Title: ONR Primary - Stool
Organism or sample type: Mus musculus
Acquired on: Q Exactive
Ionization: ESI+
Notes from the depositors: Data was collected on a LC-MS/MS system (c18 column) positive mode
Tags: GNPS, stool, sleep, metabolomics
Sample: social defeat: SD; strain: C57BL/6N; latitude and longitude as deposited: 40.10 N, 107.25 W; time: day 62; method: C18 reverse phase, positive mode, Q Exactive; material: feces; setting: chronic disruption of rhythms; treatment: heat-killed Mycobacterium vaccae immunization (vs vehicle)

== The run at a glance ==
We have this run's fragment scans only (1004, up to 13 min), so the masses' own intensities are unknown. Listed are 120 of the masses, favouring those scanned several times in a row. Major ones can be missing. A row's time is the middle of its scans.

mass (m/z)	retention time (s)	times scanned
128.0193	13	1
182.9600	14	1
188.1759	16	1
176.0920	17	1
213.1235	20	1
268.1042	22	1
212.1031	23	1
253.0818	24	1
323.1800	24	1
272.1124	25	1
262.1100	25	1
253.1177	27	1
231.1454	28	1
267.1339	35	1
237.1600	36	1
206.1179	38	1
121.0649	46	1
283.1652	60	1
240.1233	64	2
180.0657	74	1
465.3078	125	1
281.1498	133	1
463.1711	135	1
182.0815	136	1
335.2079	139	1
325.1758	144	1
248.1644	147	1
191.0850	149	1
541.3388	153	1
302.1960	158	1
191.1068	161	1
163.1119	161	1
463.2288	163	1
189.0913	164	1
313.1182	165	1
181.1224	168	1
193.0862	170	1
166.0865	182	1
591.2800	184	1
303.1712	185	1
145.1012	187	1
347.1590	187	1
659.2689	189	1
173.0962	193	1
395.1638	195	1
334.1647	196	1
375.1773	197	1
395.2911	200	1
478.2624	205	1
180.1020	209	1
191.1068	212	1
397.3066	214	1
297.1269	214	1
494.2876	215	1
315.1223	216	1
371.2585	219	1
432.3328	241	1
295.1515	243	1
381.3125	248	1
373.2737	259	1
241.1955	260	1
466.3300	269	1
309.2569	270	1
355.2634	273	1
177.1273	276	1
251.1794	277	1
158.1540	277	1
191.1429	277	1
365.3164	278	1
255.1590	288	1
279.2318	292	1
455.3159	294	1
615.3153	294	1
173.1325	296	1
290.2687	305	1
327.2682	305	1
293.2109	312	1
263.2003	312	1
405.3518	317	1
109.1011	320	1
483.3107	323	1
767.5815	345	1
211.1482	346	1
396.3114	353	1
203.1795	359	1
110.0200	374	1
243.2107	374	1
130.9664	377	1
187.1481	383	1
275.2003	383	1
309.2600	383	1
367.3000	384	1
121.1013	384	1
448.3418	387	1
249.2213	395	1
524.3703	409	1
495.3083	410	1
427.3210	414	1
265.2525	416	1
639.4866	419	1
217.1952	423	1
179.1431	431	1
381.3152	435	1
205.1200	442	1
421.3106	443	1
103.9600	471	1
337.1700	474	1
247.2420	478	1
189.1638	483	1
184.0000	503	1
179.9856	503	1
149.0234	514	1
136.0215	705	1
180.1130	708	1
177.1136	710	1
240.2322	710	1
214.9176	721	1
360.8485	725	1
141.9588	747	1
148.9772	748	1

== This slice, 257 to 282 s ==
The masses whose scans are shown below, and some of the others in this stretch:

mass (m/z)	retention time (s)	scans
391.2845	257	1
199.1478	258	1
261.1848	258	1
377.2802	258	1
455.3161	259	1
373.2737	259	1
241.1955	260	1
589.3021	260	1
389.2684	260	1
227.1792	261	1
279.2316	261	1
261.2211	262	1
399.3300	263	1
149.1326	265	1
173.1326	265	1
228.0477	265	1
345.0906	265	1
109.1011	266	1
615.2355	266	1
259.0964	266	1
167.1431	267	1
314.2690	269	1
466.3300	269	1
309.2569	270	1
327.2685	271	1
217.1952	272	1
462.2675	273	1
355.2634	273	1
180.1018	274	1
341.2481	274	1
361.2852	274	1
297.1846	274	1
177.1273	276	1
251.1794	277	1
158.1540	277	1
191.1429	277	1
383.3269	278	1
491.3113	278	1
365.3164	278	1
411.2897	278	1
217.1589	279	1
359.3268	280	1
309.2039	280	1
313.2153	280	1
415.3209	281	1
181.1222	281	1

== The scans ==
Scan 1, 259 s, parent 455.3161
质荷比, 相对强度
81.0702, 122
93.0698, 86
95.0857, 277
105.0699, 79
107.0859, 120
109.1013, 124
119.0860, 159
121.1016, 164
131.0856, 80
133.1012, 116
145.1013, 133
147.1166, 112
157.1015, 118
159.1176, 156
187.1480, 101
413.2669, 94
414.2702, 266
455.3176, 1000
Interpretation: Ion formula C29H43O4+; adduct and structure open. Estimated probability 0.99.
Assigned peaks:
  m/z 81.0702 C6H9+
  m/z 93.0698 C7H9+
  m/z 95.0857 C7H11+
  m/z 105.0699 C8H9+
  m/z 107.0859 C8H11+
  m/z 109.1013 C8H13+
  m/z 119.0860 C9H11+
  m/z 121.1016 C9H13+
  m/z 131.0856 C10H11+
  m/z 133.1012 C10H13+
  m/z 145.1013 C11H13+
  m/z 147.1166 C11H15+
  m/z 157.1015 C12H13+
  m/z 159.1176 C12H15+
  m/z 187.1480 C14H19+
  m/z 455.3176 C29H43O4+ precursor

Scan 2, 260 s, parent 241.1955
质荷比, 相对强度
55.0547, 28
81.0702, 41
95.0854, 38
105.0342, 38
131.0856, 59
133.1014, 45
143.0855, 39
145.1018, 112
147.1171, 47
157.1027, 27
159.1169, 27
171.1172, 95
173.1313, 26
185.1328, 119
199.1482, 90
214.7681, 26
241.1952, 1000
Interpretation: Ion formula C18H25+; adduct and structure open. Estimated probability 0.99.
Assigned peaks:
  m/z 55.0547 C4H7+
  m/z 81.0702 C6H9+
  m/z 95.0854 C7H11+
  m/z 131.0856 C10H11+
  m/z 133.1014 C10H13+
  m/z 143.0855 C11H11+ (C7H14 lost)
  m/z 145.1018 C11H13+ (C7H12 lost)
  m/z 147.1171 C11H15+ (C7H10 lost)
  m/z 159.1169 C12H15+ (C6H10 lost)
  m/z 171.1172 C13H15+ (C5H10 lost)
  m/z 185.1328 C14H17+ (C4H8 lost)
  m/z 199.1482 C15H19+ (C3H6 lost)
  m/z 241.1952 C18H25+ precursor

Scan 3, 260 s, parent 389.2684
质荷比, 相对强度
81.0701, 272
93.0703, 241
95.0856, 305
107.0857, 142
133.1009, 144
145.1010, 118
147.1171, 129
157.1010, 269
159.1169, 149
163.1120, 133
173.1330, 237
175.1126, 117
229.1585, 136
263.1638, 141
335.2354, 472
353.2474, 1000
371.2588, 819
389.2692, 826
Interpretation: Ion formula C24H37O4+; adduct and structure open. Estimated probability 1.00. Class: Steroids and steroid derivatives.
Assigned peaks:
  m/z 81.0701 C6H9+
  m/z 93.0703 C7H9+
  m/z 95.0856 C7H11+
  m/z 107.0857 C8H11+
  m/z 133.1009 C10H13+
  m/z 145.1010 C11H13+
  m/z 147.1171 C11H15+
  m/z 157.1010 C12H13+
  m/z 159.1169 C12H15+
  m/z 163.1120 C11H15O+
  m/z 173.1330 C13H17+
  m/z 175.1126 C12H15O+
  m/z 229.1585 C16H21O+
  m/z 263.1638 C16H23O3+
  m/z 353.2474 C24H33O2+ (2 H2O lost)
  m/z 371.2588 C24H35O3+ (H2O lost)
  m/z 389.2692 C24H37O4+ precursor
Candidates, with the chance of each:
  9(11),(5beta)-Cholenic acid-3alpha-ol-12-one, CC(CCC(=O)O)C1CCC2C3CCC4CC(O)CCC4(C)C3=CC(=O)C12C as [M+H]+, p=6%
  3beta,7alpha,12alpha-Trihydroxychol-5-en-24-oic Acid, CC(CCC(=O)O)C1CCC2C3C(O)C=C4CC(O)CCC4(C)C3CC(O)C12C as [M+H-H2O]+, p=5%
  none of these, p=89%

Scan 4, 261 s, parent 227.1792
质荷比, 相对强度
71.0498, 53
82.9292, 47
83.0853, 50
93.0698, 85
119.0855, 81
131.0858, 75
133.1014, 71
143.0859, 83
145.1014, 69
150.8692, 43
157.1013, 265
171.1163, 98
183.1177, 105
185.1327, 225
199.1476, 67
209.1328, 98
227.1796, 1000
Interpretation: Ion formula C17H23+; adduct and structure open. Estimated probability 1.00.
Assigned peaks:
  m/z 83.0853 C6H11+
  m/z 93.0698 C7H9+
  m/z 119.0855 C9H11+
  m/z 131.0858 C10H11+ (C7H12 lost)
  m/z 133.1014 C10H13+ (C7H10 lost)
  m/z 143.0859 C11H11+ (C6H12 lost)
  m/z 145.1014 C11H13+ (C6H10 lost)
  m/z 157.1013 C12H13+ (C5H10 lost)
  m/z 171.1163 C13H15+ (C4H8 lost)
  m/z 183.1177 C14H15+ (C3H8 lost)
  m/z 185.1327 C14H17+ (C3H6 lost)
  m/z 199.1476 C15H19+ (C2H4 lost)
  m/z 227.1796 C17H23+ precursor

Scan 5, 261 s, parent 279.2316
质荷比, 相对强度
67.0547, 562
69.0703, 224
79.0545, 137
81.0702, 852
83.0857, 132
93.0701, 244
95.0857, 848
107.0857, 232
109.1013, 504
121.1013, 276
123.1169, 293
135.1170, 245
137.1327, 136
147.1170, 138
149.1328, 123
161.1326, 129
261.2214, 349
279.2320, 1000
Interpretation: Ion formula C18H31O2+; adduct and structure open. Estimated probability 1.00. Class: Fatty Acyls.
Assigned peaks:
  m/z 67.0547 C5H7+
  m/z 69.0703 C5H9+
  m/z 79.0545 C6H7+
  m/z 81.0702 C6H9+
  m/z 83.0857 C6H11+
  m/z 93.0701 C7H9+
  m/z 95.0857 C7H11+
  m/z 107.0857 C8H11+
  m/z 109.1013 C8H13+
  m/z 121.1013 C9H13+
  m/z 123.1169 C9H15+
  m/z 135.1170 C10H15+
  m/z 137.1327 C10H17+
  m/z 147.1170 C11H15+
  m/z 149.1328 C11H17+
  m/z 161.1326 C12H17+
  m/z 261.2214 C18H29O+ (H2O lost)
  m/z 279.2320 C18H31O2+ precursor

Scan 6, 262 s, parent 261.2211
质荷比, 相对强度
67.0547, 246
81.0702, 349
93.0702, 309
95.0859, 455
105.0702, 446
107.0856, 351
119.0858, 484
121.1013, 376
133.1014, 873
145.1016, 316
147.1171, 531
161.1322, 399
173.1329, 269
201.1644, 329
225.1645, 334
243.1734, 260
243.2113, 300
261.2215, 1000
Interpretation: Ion formula C18H29O+; adduct and structure open. Estimated probability 1.00.
Assigned peaks:
  m/z 67.0547 C5H7+
  m/z 81.0702 C6H9+
  m/z 93.0702 C7H9+
  m/z 95.0859 C7H11+
  m/z 105.0702 C8H9+
  m/z 107.0856 C8H11+
  m/z 119.0858 C9H11+
  m/z 121.1013 C9H13+
  m/z 133.1014 C10H13+
  m/z 145.1016 C11H13+
  m/z 147.1171 C11H15+
  m/z 161.1322 C12H17+
  m/z 173.1329 C13H17+ (C5H12O lost)
  m/z 201.1644 C15H21+ (C3H8O lost)
  m/z 243.2113 C18H27+ (H2O lost)
  m/z 261.2215 C18H29O+ precursor

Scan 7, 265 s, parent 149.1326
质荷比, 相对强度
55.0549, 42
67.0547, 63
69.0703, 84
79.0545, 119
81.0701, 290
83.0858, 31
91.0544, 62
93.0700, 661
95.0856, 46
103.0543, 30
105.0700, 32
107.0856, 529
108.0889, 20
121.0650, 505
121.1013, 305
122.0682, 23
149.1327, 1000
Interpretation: Ion formula C11H17+; adduct and structure open. Estimated probability 1.00.
Assigned peaks:
  m/z 55.0549 C4H7+ (C7H10 lost)
  m/z 67.0547 C5H7+ (C6H10 lost)
  m/z 69.0703 C5H9+ (C6H8 lost)
  m/z 79.0545 C6H7+ (C5H10 lost)
  m/z 81.0701 C6H9+ (C5H8 lost)
  m/z 83.0858 C6H11+ (C5H6 lost)
  m/z 91.0544 C7H7+ (C4H10 lost)
  m/z 93.0700 C7H9+ (C4H8 lost)
  m/z 95.0856 C7H11+ (C4H6 lost)
  m/z 105.0700 C8H9+ (C3H8 lost)
  m/z 107.0856 C8H11+ (C3H6 lost)
  m/z 121.1013 C9H13+ (C2H4 lost)
  m/z 149.1327 C11H17+ precursor

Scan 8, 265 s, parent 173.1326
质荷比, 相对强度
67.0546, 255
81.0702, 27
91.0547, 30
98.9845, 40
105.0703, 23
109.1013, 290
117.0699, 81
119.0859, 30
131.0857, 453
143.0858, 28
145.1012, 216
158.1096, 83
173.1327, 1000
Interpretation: Ion formula C13H17+; adduct and structure open. Estimated probability 1.00.
Assigned peaks:
  m/z 67.0546 C5H7+
  m/z 81.0702 C6H9+ (C7H8 lost)
  m/z 91.0547 C7H7+ (C6H10 lost)
  m/z 105.0703 C8H9+ (C5H8 lost)
  m/z 109.1013 C8H13+ (C5H4 lost)
  m/z 117.0699 C9H9+ (C4H8 lost)
  m/z 119.0859 C9H11+ (C4H6 lost)
  m/z 131.0857 C10H11+ (C3H6 lost)
  m/z 143.0858 C11H11+ (C2H6 lost)
  m/z 145.1012 C11H13+ (C2H4 lost)
  m/z 158.1096 C12H14+•
  m/z 173.1327 C13H17+ precursor

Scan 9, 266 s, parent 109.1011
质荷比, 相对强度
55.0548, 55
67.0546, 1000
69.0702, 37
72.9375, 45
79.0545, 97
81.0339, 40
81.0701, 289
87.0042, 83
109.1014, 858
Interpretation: Ion formula C8H13+; adduct and structure open. Estimated probability 1.00.
Assigned peaks:
  m/z 55.0548 C4H7+ (C4H6 lost)
  m/z 67.0546 C5H7+ (C3H6 lost)
  m/z 79.0545 C6H7+ (C2H6 lost)
  m/z 81.0701 C6H9+ (C2H4 lost)
  m/z 109.1014 C8H13+ precursor

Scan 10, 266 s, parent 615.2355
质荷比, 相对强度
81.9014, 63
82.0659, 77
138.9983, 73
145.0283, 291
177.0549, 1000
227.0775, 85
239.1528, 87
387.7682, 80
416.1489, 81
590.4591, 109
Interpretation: Tentative formulas, best first: C34H35N2O9+ 0.12. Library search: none.

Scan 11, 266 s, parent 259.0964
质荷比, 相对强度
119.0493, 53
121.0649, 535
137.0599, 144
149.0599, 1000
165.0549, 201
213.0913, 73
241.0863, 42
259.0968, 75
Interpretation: O-Desmethylangolensin, CC(C(=O)c1ccc(O)cc1O)c1ccc(O)cc1; C15H14O4, [M+H]+. No standard was run. Estimated probability 0.97. Class: Stilbenes.
Assigned peaks:
  m/z 119.0493 C8H7O+
  m/z 121.0649 C8H9O+ (*C(C)c1ccc(O)cc1)
  m/z 137.0599 C8H9O2+
  m/z 149.0599 C9H9O2+ (*C(=O)C(C)c1ccc(O)cc1)
  m/z 165.0549 C9H9O3+ (*C(C)C(=O)c1ccc(O)cc1O)
  m/z 213.0913 C14H13O2+ (CH2O2 lost)
  m/z 241.0863 C15H13O3+ (H2O lost)
  m/z 259.0968 C15H15O4+ precursor
Candidates for C15H14O4 [M+H]+, with the chance of each:
  O-Desmethylangolensin, CC(C(=O)c1ccc(O)cc1O)c1ccc(O)cc1, p=97%
  none of these, p=3%

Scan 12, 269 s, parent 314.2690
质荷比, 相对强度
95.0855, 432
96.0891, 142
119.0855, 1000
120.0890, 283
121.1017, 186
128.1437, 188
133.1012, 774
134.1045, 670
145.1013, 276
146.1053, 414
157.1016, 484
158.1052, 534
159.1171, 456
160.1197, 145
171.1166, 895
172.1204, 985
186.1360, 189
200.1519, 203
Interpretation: Ion formula C18H36NO3+; adduct and structure open. Estimated probability 0.97.
Assigned peaks:
  m/z 95.0855 C7H11+
  m/z 119.0855 C9H11+
  m/z 121.1017 C9H13+
  m/z 128.1437 C8H18N+
  m/z 133.1012 C10H13+
  m/z 145.1013 C11H13+
  m/z 157.1016 C12H13+
  m/z 159.1171 C12H15+
  m/z 171.1166 C13H15+

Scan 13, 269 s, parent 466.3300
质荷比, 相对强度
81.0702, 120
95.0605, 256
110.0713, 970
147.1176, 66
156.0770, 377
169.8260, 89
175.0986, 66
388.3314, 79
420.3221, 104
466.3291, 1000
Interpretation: Ion formula C25H44N3O5+; adduct and structure open. Estimated probability 0.99.
Assigned peaks:
  m/z 81.0702 C6H9+
  m/z 95.0605 C5H7N2+
  m/z 110.0713 C5H8N3+
  m/z 147.1176 C11H15+
  m/z 156.0770 C6H10N3O2+
  m/z 388.3314 C24H42N3O+ (CH2O4 lost)
  m/z 420.3221 C24H42N3O3+ (CH2O2 lost)
  m/z 466.3291 C25H44N3O5+ precursor

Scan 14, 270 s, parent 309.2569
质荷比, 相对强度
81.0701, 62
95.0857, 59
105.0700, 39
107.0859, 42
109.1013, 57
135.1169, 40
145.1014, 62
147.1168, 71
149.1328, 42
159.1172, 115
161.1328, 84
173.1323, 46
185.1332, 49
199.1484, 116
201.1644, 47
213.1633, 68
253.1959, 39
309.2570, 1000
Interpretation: Ion formula C23H33+; adduct and structure open. Another ion of the same compound would help confirm this. Estimated probability 0.91.
Assigned peaks:
  m/z 81.0701 C6H9+
  m/z 95.0857 C7H11+
  m/z 105.0700 C8H9+
  m/z 107.0859 C8H11+
  m/z 109.1013 C8H13+
  m/z 135.1169 C10H15+
  m/z 145.1014 C11H13+
  m/z 147.1168 C11H15+
  m/z 149.1328 C11H17+
  m/z 159.1172 C12H15+
  m/z 161.1328 C12H17+
  m/z 173.1323 C13H17+
  m/z 185.1332 C14H17+
  m/z 199.1484 C15H19+
  m/z 201.1644 C15H21+
  m/z 213.1633 C16H21+ (C7H12 lost)
  m/z 253.1959 C19H25+ (C4H8 lost)
  m/z 309.2570 C23H33+ precursor

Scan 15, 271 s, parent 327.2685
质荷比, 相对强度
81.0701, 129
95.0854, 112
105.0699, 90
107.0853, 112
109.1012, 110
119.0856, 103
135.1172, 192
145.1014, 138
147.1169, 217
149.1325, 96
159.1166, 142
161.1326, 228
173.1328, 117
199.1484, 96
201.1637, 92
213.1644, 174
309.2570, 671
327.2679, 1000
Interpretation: Ion formula C23H35O+; adduct and structure open. Estimated probability 1.00. Class: Steroids and steroid derivatives.
Assigned peaks:
  m/z 81.0701 C6H9+
  m/z 95.0854 C7H11+
  m/z 105.0699 C8H9+
  m/z 107.0853 C8H11+
  m/z 109.1012 C8H13+
  m/z 119.0856 C9H11+
  m/z 135.1172 C10H15+
  m/z 145.1014 C11H13+
  m/z 147.1169 C11H15+
  m/z 149.1325 C11H17+
  m/z 159.1166 C12H15+
  m/z 161.1326 C12H17+
  m/z 173.1328 C13H17+
  m/z 199.1484 C15H19+
  m/z 201.1637 C15H21+
  m/z 213.1644 C16H21+
  m/z 309.2570 C23H33+ (H2O lost)
  m/z 327.2679 C23H35O+ precursor
Candidates for C23H34O [M+H]+, with the chance of each:
  C=C1C=CCC23CCC4C(CCC5CC(O)CCC54C)C2CCC13, p=7%
  C#CC(C)C1CCC2C3CC=C4CC(O)CCC4(C)C3CCC12C, p=6%
  CC1CC(O)CC2CCC3=C4CCC5CCCCC5C4=CCC3C12, p=3%
  none of these, p=84%

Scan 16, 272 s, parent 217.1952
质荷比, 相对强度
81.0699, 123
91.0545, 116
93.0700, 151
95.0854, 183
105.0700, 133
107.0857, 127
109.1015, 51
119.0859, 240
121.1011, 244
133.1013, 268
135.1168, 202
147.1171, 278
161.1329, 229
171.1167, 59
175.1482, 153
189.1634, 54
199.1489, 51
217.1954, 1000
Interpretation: Ion formula C16H25+; adduct and structure open. Estimated probability 1.00.
Assigned peaks:
  m/z 81.0699 C6H9+
  m/z 91.0545 C7H7+
  m/z 93.0700 C7H9+
  m/z 95.0854 C7H11+
  m/z 105.0700 C8H9+
  m/z 107.0857 C8H11+
  m/z 109.1015 C8H13+
  m/z 119.0859 C9H11+ (C7H14 lost)
  m/z 121.1011 C9H13+ (C7H12 lost)
  m/z 133.1013 C10H13+ (C6H12 lost)
  m/z 135.1168 C10H15+ (C6H10 lost)
  m/z 147.1171 C11H15+ (C5H10 lost)
  m/z 161.1329 C12H17+ (C4H8 lost)
  m/z 175.1482 C13H19+ (C3H6 lost)
  m/z 189.1634 C14H21+ (C2H4 lost)
  m/z 217.1954 C16H25+ precursor

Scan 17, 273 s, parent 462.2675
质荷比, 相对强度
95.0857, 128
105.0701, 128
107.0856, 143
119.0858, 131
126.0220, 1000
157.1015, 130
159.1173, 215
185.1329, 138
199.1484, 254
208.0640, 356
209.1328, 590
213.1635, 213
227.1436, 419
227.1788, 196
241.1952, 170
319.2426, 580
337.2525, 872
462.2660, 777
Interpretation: Tentative composition C26H40NO4S+. Estimated probability 0.64.
Assigned peaks:
  m/z 95.0857 C7H11+
  m/z 105.0701 C8H9+
  m/z 107.0856 C8H11+
  m/z 119.0858 C9H11+
  m/z 126.0220 C2H8NO3S+
  m/z 157.1015 C12H13+
  m/z 159.1173 C12H15+
  m/z 185.1329 C14H17+
  m/z 199.1484 C15H19+
  m/z 208.0640 C7H14NO4S+
  m/z 209.1328 C16H17+
  m/z 213.1635 C16H21+
  m/z 227.1436 C16H19O+
  m/z 227.1788 C17H23+
  m/z 241.1952 C18H25+
  m/z 319.2426 C24H31+
  m/z 337.2525 C24H33O+
  m/z 462.2660 C26H40NO4S+ precursor

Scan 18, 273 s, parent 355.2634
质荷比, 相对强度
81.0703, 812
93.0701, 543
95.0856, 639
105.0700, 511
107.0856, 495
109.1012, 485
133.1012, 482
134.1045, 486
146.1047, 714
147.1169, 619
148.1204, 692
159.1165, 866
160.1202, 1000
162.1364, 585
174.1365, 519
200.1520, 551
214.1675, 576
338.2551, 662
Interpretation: Tentative composition C24H35O2+. Some main peaks are unassigned, so the spectrum may be mixed.

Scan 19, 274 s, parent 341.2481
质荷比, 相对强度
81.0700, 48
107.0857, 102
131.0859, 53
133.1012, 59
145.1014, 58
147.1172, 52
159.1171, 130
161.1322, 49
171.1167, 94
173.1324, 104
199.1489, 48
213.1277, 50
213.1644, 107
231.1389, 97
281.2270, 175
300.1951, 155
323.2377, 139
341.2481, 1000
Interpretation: Ion C23H33O2+, likely [M+H-2H2O]+ of C23H36O4; structure open. Estimated probability 0.81. Class: Steroids and steroid derivatives.
Assigned peaks:
  m/z 81.0700 C6H9+
  m/z 107.0857 C8H11+
  m/z 131.0859 C10H11+
  m/z 133.1012 C10H13+
  m/z 145.1014 C11H13+
  m/z 147.1172 C11H15+
  m/z 159.1171 C12H15+
  m/z 161.1322 C12H17+
  m/z 171.1167 C13H15+
  m/z 173.1324 C13H17+
  m/z 199.1489 C15H19+
  m/z 213.1277 C15H17O+
  m/z 213.1644 C16H21+
  m/z 231.1389 C15H19O2+
  m/z 281.2270 C21H29+ (C2H4O2 lost)
  m/z 323.2377 C23H31O+ (H2O lost)
  m/z 341.2481 C23H33O2+ precursor
Candidates for C23H36O4 [M+H-2H2O]+, with the chance of each:
  CC(CC(=O)O)C1CCC2C3C=CC4CC(O)CCC4(C)C3CC(O)C12C, p=8%
  CC(CC(=O)O)C1C=CC2C3C(O)CC4CC(O)CCC4(C)C3CCC12C (in silico), p=3%
  none of these, p=89%

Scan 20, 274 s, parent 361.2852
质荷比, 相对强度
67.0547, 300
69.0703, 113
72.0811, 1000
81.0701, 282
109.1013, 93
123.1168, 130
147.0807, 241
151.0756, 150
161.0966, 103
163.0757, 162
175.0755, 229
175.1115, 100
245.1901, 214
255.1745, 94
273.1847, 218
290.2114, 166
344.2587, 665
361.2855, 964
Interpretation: Ion formula C22H37N2O2+; adduct and structure open. Estimated probability 0.99.
Assigned peaks:
  m/z 67.0547 C5H7+
  m/z 69.0703 C5H9+
  m/z 72.0811 C4H10N+
  m/z 81.0701 C6H9+
  m/z 109.1013 C8H13+
  m/z 123.1168 C9H15+
  m/z 147.0807 C10H11O+
  m/z 151.0756 C9H11O2+
  m/z 161.0966 C11H13O+
  m/z 163.0757 C10H11O2+
  m/z 175.0755 C11H11O2+
  m/z 175.1115 C12H15O+
  m/z 245.1901 C17H25O+
  m/z 273.1847 C18H25O2+ (C4H12N2 lost)
  m/z 290.2114 C18H28NO2+ (C4H9N lost)
  m/z 344.2587 C22H34NO2+ (NH3 lost)
  m/z 361.2855 C22H37N2O2+ precursor

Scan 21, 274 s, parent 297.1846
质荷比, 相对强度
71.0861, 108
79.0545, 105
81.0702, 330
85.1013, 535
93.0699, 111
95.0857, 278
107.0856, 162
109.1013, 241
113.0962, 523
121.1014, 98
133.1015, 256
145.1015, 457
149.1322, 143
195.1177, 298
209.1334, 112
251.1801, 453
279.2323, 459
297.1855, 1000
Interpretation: Ion formula C20H25O2+; adduct and structure open. Estimated probability 0.91.
Assigned peaks:
  m/z 71.0861 C5H11+
  m/z 79.0545 C6H7+
  m/z 81.0702 C6H9+
  m/z 85.1013 C6H13+
  m/z 93.0699 C7H9+
  m/z 95.0857 C7H11+
  m/z 107.0856 C8H11+
  m/z 109.1013 C8H13+
  m/z 113.0962 C7H13O+
  m/z 121.1014 C9H13+
  m/z 133.1015 C10H13+
  m/z 145.1015 C11H13+
  m/z 149.1322 C11H17+
  m/z 195.1177 C15H15+
  m/z 209.1334 C16H17+ (C4H8O2 lost)
  m/z 251.1801 C19H23+ (CH2O2 lost)
  m/z 297.1855 C20H25O2+ precursor

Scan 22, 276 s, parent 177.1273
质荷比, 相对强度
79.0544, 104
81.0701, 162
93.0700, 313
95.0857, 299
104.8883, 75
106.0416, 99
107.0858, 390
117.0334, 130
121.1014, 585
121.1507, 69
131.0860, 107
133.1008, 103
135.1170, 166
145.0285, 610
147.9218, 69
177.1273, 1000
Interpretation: Ion formula C12H17O+; adduct and structure open. A better scan would help confirm this. Estimated probability 0.96.
Assigned peaks:
  m/z 79.0544 C6H7+ (C6H10O lost)
  m/z 81.0701 C6H9+ (C6H8O lost)
  m/z 93.0700 C7H9+ (C5H8O lost)
  m/z 95.0857 C7H11+ (C5H6O lost)
  m/z 106.0416 C7H6O+•
  m/z 107.0858 C8H11+ (C4H6O lost)
  m/z 121.1014 C9H13+ (C3H4O lost)
  m/z 131.0860 C10H11+ (C2H6O lost)
  m/z 133.1008 C10H13+ (C2H4O lost)
  m/z 135.1170 C10H15+ (C2H2O lost)
  m/z 177.1273 C12H17O+ precursor

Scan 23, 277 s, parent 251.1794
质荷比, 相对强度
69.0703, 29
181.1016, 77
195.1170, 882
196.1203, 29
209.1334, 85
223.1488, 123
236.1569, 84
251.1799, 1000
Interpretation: Ion formula C19H23+; adduct and structure open. Estimated probability 0.99.
Assigned peaks:
  m/z 181.1016 C14H13+ (C5H10 lost)
  m/z 195.1170 C15H15+ (C4H8 lost)
  m/z 209.1334 C16H17+ (C3H6 lost)
  m/z 223.1488 C17H19+ (C2H4 lost)
  m/z 251.1799 C19H23+ precursor

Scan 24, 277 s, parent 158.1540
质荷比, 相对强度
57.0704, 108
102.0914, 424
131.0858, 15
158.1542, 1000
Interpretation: Ion C9H20NO+, likely [M+H]+ of C9H19NO; structure open. Estimated probability 0.98.
Assigned peaks:
  m/z 57.0704 C4H9+
  m/z 102.0914 C5H12NO+ (C4H8 lost)
  m/z 158.1542 C9H20NO+ precursor

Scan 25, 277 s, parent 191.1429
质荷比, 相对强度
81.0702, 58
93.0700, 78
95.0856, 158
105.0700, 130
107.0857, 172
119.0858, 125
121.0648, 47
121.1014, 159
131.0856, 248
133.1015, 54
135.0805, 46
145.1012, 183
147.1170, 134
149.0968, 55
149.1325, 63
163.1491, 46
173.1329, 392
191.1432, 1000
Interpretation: Ion formula C13H19O+; adduct and structure open. Estimated probability 1.00.
Assigned peaks:
  m/z 81.0702 C6H9+
  m/z 93.0700 C7H9+ (C6H10O lost)
  m/z 95.0856 C7H11+ (C6H8O lost)
  m/z 105.0700 C8H9+ (C5H10O lost)
  m/z 107.0857 C8H11+ (C5H8O lost)
  m/z 119.0858 C9H11+ (C4H8O lost)
  m/z 121.0648 C8H9O+ (C5H10 lost)
  m/z 121.1014 C9H13+ (C4H6O lost)
  m/z 131.0856 C10H11+ (C3H8O lost)
  m/z 133.1015 C10H13+ (C3H6O lost)
  m/z 135.0805 C9H11O+ (C4H8 lost)
  m/z 145.1012 C11H13+ (C2H6O lost)
  m/z 147.1170 C11H15+ (C2H4O lost)
  m/z 149.0968 C10H13O+ (C3H6 lost)
  m/z 149.1325 C11H17+ (C2H2O lost)
  m/z 163.1491 C12H19+ (CO lost)
  m/z 173.1329 C13H17+ (H2O lost)
  m/z 191.1432 C13H19O+ precursor

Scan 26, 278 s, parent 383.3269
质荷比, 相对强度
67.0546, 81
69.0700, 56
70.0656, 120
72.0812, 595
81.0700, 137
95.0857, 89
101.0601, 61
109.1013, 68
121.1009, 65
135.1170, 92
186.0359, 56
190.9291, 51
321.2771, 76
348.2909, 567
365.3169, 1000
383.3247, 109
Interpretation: Ion C22H43N2O3+, likely [M+H]+ of C22H42N2O3; structure open. Estimated probability 0.96.
Assigned peaks:
  m/z 67.0546 C5H7+
  m/z 69.0700 C5H9+
  m/z 70.0656 C4H8N+
  m/z 72.0812 C4H10N+
  m/z 81.0700 C6H9+
  m/z 95.0857 C7H11+
  m/z 101.0601 C5H9O2+
  m/z 109.1013 C8H13+
  m/z 121.1009 C9H13+
  m/z 135.1170 C10H15+
  m/z 348.2909 C22H38NO2+ (H2O + NH3 lost)
  m/z 365.3169 C22H41N2O2+ (H2O lost)
  m/z 383.3247 C22H43N2O3+ precursor

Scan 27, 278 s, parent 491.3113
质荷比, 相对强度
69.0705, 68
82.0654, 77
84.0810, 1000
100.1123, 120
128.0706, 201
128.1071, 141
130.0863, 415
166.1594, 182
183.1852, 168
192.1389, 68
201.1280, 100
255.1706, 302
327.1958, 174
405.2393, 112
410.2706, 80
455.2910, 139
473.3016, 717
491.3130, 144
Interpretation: Tentative composition C27H43N2O6+. Estimated probability 0.77.
Assigned peaks:
  m/z 69.0705 C5H9+
  m/z 82.0654 C5H8N+
  m/z 84.0810 C5H10N+
  m/z 100.1123 C6H14N+
  m/z 128.0706 C6H10NO2+
  m/z 128.1071 C7H14NO+
  m/z 130.0863 C6H12NO2+
  m/z 166.1594 C11H20N+
  m/z 183.1852 C11H23N2+
  m/z 192.1389 C12H18NO+
  m/z 201.1280 C14H17O+
  m/z 255.1706 C13H23N2O3+
  m/z 327.1958 C21H27O3+
  m/z 405.2393 C22H33N2O5+ (C5H10O lost)
  m/z 410.2706 C26H36NO3+
  m/z 455.2910 C27H39N2O4+ (2 H2O lost)
  m/z 473.3016 C27H41N2O5+ (H2O lost)
  m/z 491.3130 C27H43N2O6+ precursor

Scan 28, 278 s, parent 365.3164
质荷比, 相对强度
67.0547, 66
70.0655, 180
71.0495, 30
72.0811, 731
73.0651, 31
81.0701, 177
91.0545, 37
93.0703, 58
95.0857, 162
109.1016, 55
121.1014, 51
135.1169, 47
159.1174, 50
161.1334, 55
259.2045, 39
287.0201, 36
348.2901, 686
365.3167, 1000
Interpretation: Appears at about the same time as scan 26, and together they fit one molecule, C22H42N2O3, as [M+H]+ there and [M+H-H2O]+ here. The ion is then C22H41N2O2+.
Assigned peaks:
  m/z 67.0547 C5H7+
  m/z 70.0655 C4H8N+
  m/z 71.0495 C4H7O+
  m/z 72.0811 C4H10N+
  m/z 73.0651 C4H9O+
  m/z 81.0701 C6H9+
  m/z 91.0545 C7H7+
  m/z 93.0703 C7H9+
  m/z 95.0857 C7H11+
  m/z 109.1016 C8H13+
  m/z 121.1014 C9H13+
  m/z 135.1169 C10H15+
  m/z 159.1174 C12H15+
  m/z 161.1334 C12H17+
  m/z 348.2901 C22H38NO2+ (NH3 lost)
  m/z 365.3167 C22H41N2O2+ precursor

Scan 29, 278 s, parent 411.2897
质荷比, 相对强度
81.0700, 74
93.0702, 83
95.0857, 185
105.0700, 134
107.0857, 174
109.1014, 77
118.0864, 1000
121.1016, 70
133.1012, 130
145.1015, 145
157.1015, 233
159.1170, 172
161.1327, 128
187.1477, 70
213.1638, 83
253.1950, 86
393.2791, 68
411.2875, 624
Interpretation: Tentative composition C27H39O3+. Estimated probability 0.74.
Assigned peaks:
  m/z 81.0700 C6H9+
  m/z 93.0702 C7H9+
  m/z 95.0857 C7H11+
  m/z 105.0700 C8H9+
  m/z 107.0857 C8H11+
  m/z 109.1014 C8H13+
  m/z 121.1016 C9H13+
  m/z 133.1012 C10H13+
  m/z 145.1015 C11H13+
  m/z 157.1015 C12H13+
  m/z 159.1170 C12H15+
  m/z 161.1327 C12H17+
  m/z 187.1477 C14H19+
  m/z 213.1638 C16H21+
  m/z 253.1950 C19H25+
  m/z 393.2791 C27H37O2+ (H2O lost)
  m/z 411.2875 C27H39O3+ precursor

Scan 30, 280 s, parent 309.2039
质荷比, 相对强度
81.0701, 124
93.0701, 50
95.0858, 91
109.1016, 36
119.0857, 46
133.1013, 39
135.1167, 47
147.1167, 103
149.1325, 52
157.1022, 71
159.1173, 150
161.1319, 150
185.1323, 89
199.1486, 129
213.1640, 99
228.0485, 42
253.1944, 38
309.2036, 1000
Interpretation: Tentative composition C16H30NaO4+. Estimated probability 0.76.
Assigned peaks:
  m/z 81.0701 C6H9+
  m/z 93.0701 C7H9+
  m/z 95.0858 C7H11+
  m/z 109.1016 C8H13+
  m/z 119.0857 C9H11+
  m/z 133.1013 C10H13+
  m/z 135.1167 C10H15+
  m/z 147.1167 C11H15+
  m/z 149.1325 C11H17+
  m/z 157.1022 C12H13+
  m/z 159.1173 C12H15+
  m/z 161.1319 C12H17+
  m/z 185.1323 C14H17+
  m/z 199.1486 C15H19+
  m/z 213.1640 C16H21+
  m/z 309.2036 C16H30NaO4+ precursor

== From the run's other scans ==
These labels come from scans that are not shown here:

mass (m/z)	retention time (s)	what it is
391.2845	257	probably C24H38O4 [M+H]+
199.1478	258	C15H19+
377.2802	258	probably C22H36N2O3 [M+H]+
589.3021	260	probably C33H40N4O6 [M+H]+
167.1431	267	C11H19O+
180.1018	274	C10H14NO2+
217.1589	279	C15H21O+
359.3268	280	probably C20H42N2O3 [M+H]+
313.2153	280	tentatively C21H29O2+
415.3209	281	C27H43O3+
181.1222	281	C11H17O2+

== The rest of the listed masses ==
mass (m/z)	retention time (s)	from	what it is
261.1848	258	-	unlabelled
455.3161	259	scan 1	C29H43O4+
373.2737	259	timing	probably [M+H-H2O]+ of the molecule that gives 391.2845 (C24H38O4)
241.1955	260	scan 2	C18H25+
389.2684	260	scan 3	C24H37O4+
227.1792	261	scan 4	C17H23+
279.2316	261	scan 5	C18H31O2+
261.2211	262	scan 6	C18H29O+
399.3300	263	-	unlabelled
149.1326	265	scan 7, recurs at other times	C11H17+ (perhaps background, or a peak's tail)
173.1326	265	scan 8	C13H17+
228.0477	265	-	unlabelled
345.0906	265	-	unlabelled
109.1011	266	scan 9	C8H13+
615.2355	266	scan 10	unlabelled
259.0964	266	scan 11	O-Desmethylangolensin, C15H14O4 [M+H]+
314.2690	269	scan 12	C18H36NO3+
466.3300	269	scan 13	C25H44N3O5+
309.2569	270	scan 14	probably C23H33+
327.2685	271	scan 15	C23H35O+
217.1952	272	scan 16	C16H25+
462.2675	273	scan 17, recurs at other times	tentatively C26H40NO4S+ (perhaps background, or a peak's tail)
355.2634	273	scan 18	tentatively C24H35O2+ (the spectrum may be mixed)
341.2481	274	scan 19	probably C23H36O4 [M+H-2H2O]+
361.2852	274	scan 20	C22H37N2O2+
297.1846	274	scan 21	C20H25O2+
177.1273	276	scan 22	probably C12H17O+
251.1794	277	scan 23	C19H23+
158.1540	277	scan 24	probably C9H19NO [M+H]+
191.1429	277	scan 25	C13H19O+
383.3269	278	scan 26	probably C22H42N2O3 [M+H]+
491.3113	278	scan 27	tentatively C27H43N2O6+
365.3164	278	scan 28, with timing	probably [M+H-H2O]+ of the molecule that gives 383.3269 (C22H42N2O3)
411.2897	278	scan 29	tentatively C27H39O3+
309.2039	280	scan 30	tentatively C16H30NaO4+

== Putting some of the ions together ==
- At 257 s, 2 masses probably come from one molecule, C24H38O4: 391.2845 [M+H]+ and 373.2737 [M+H-H2O]+.
- At 278 s, 2 masses probably come from one molecule, C22H42N2O3: 383.3269 [M+H]+ and 365.3164 [M+H-H2O]+.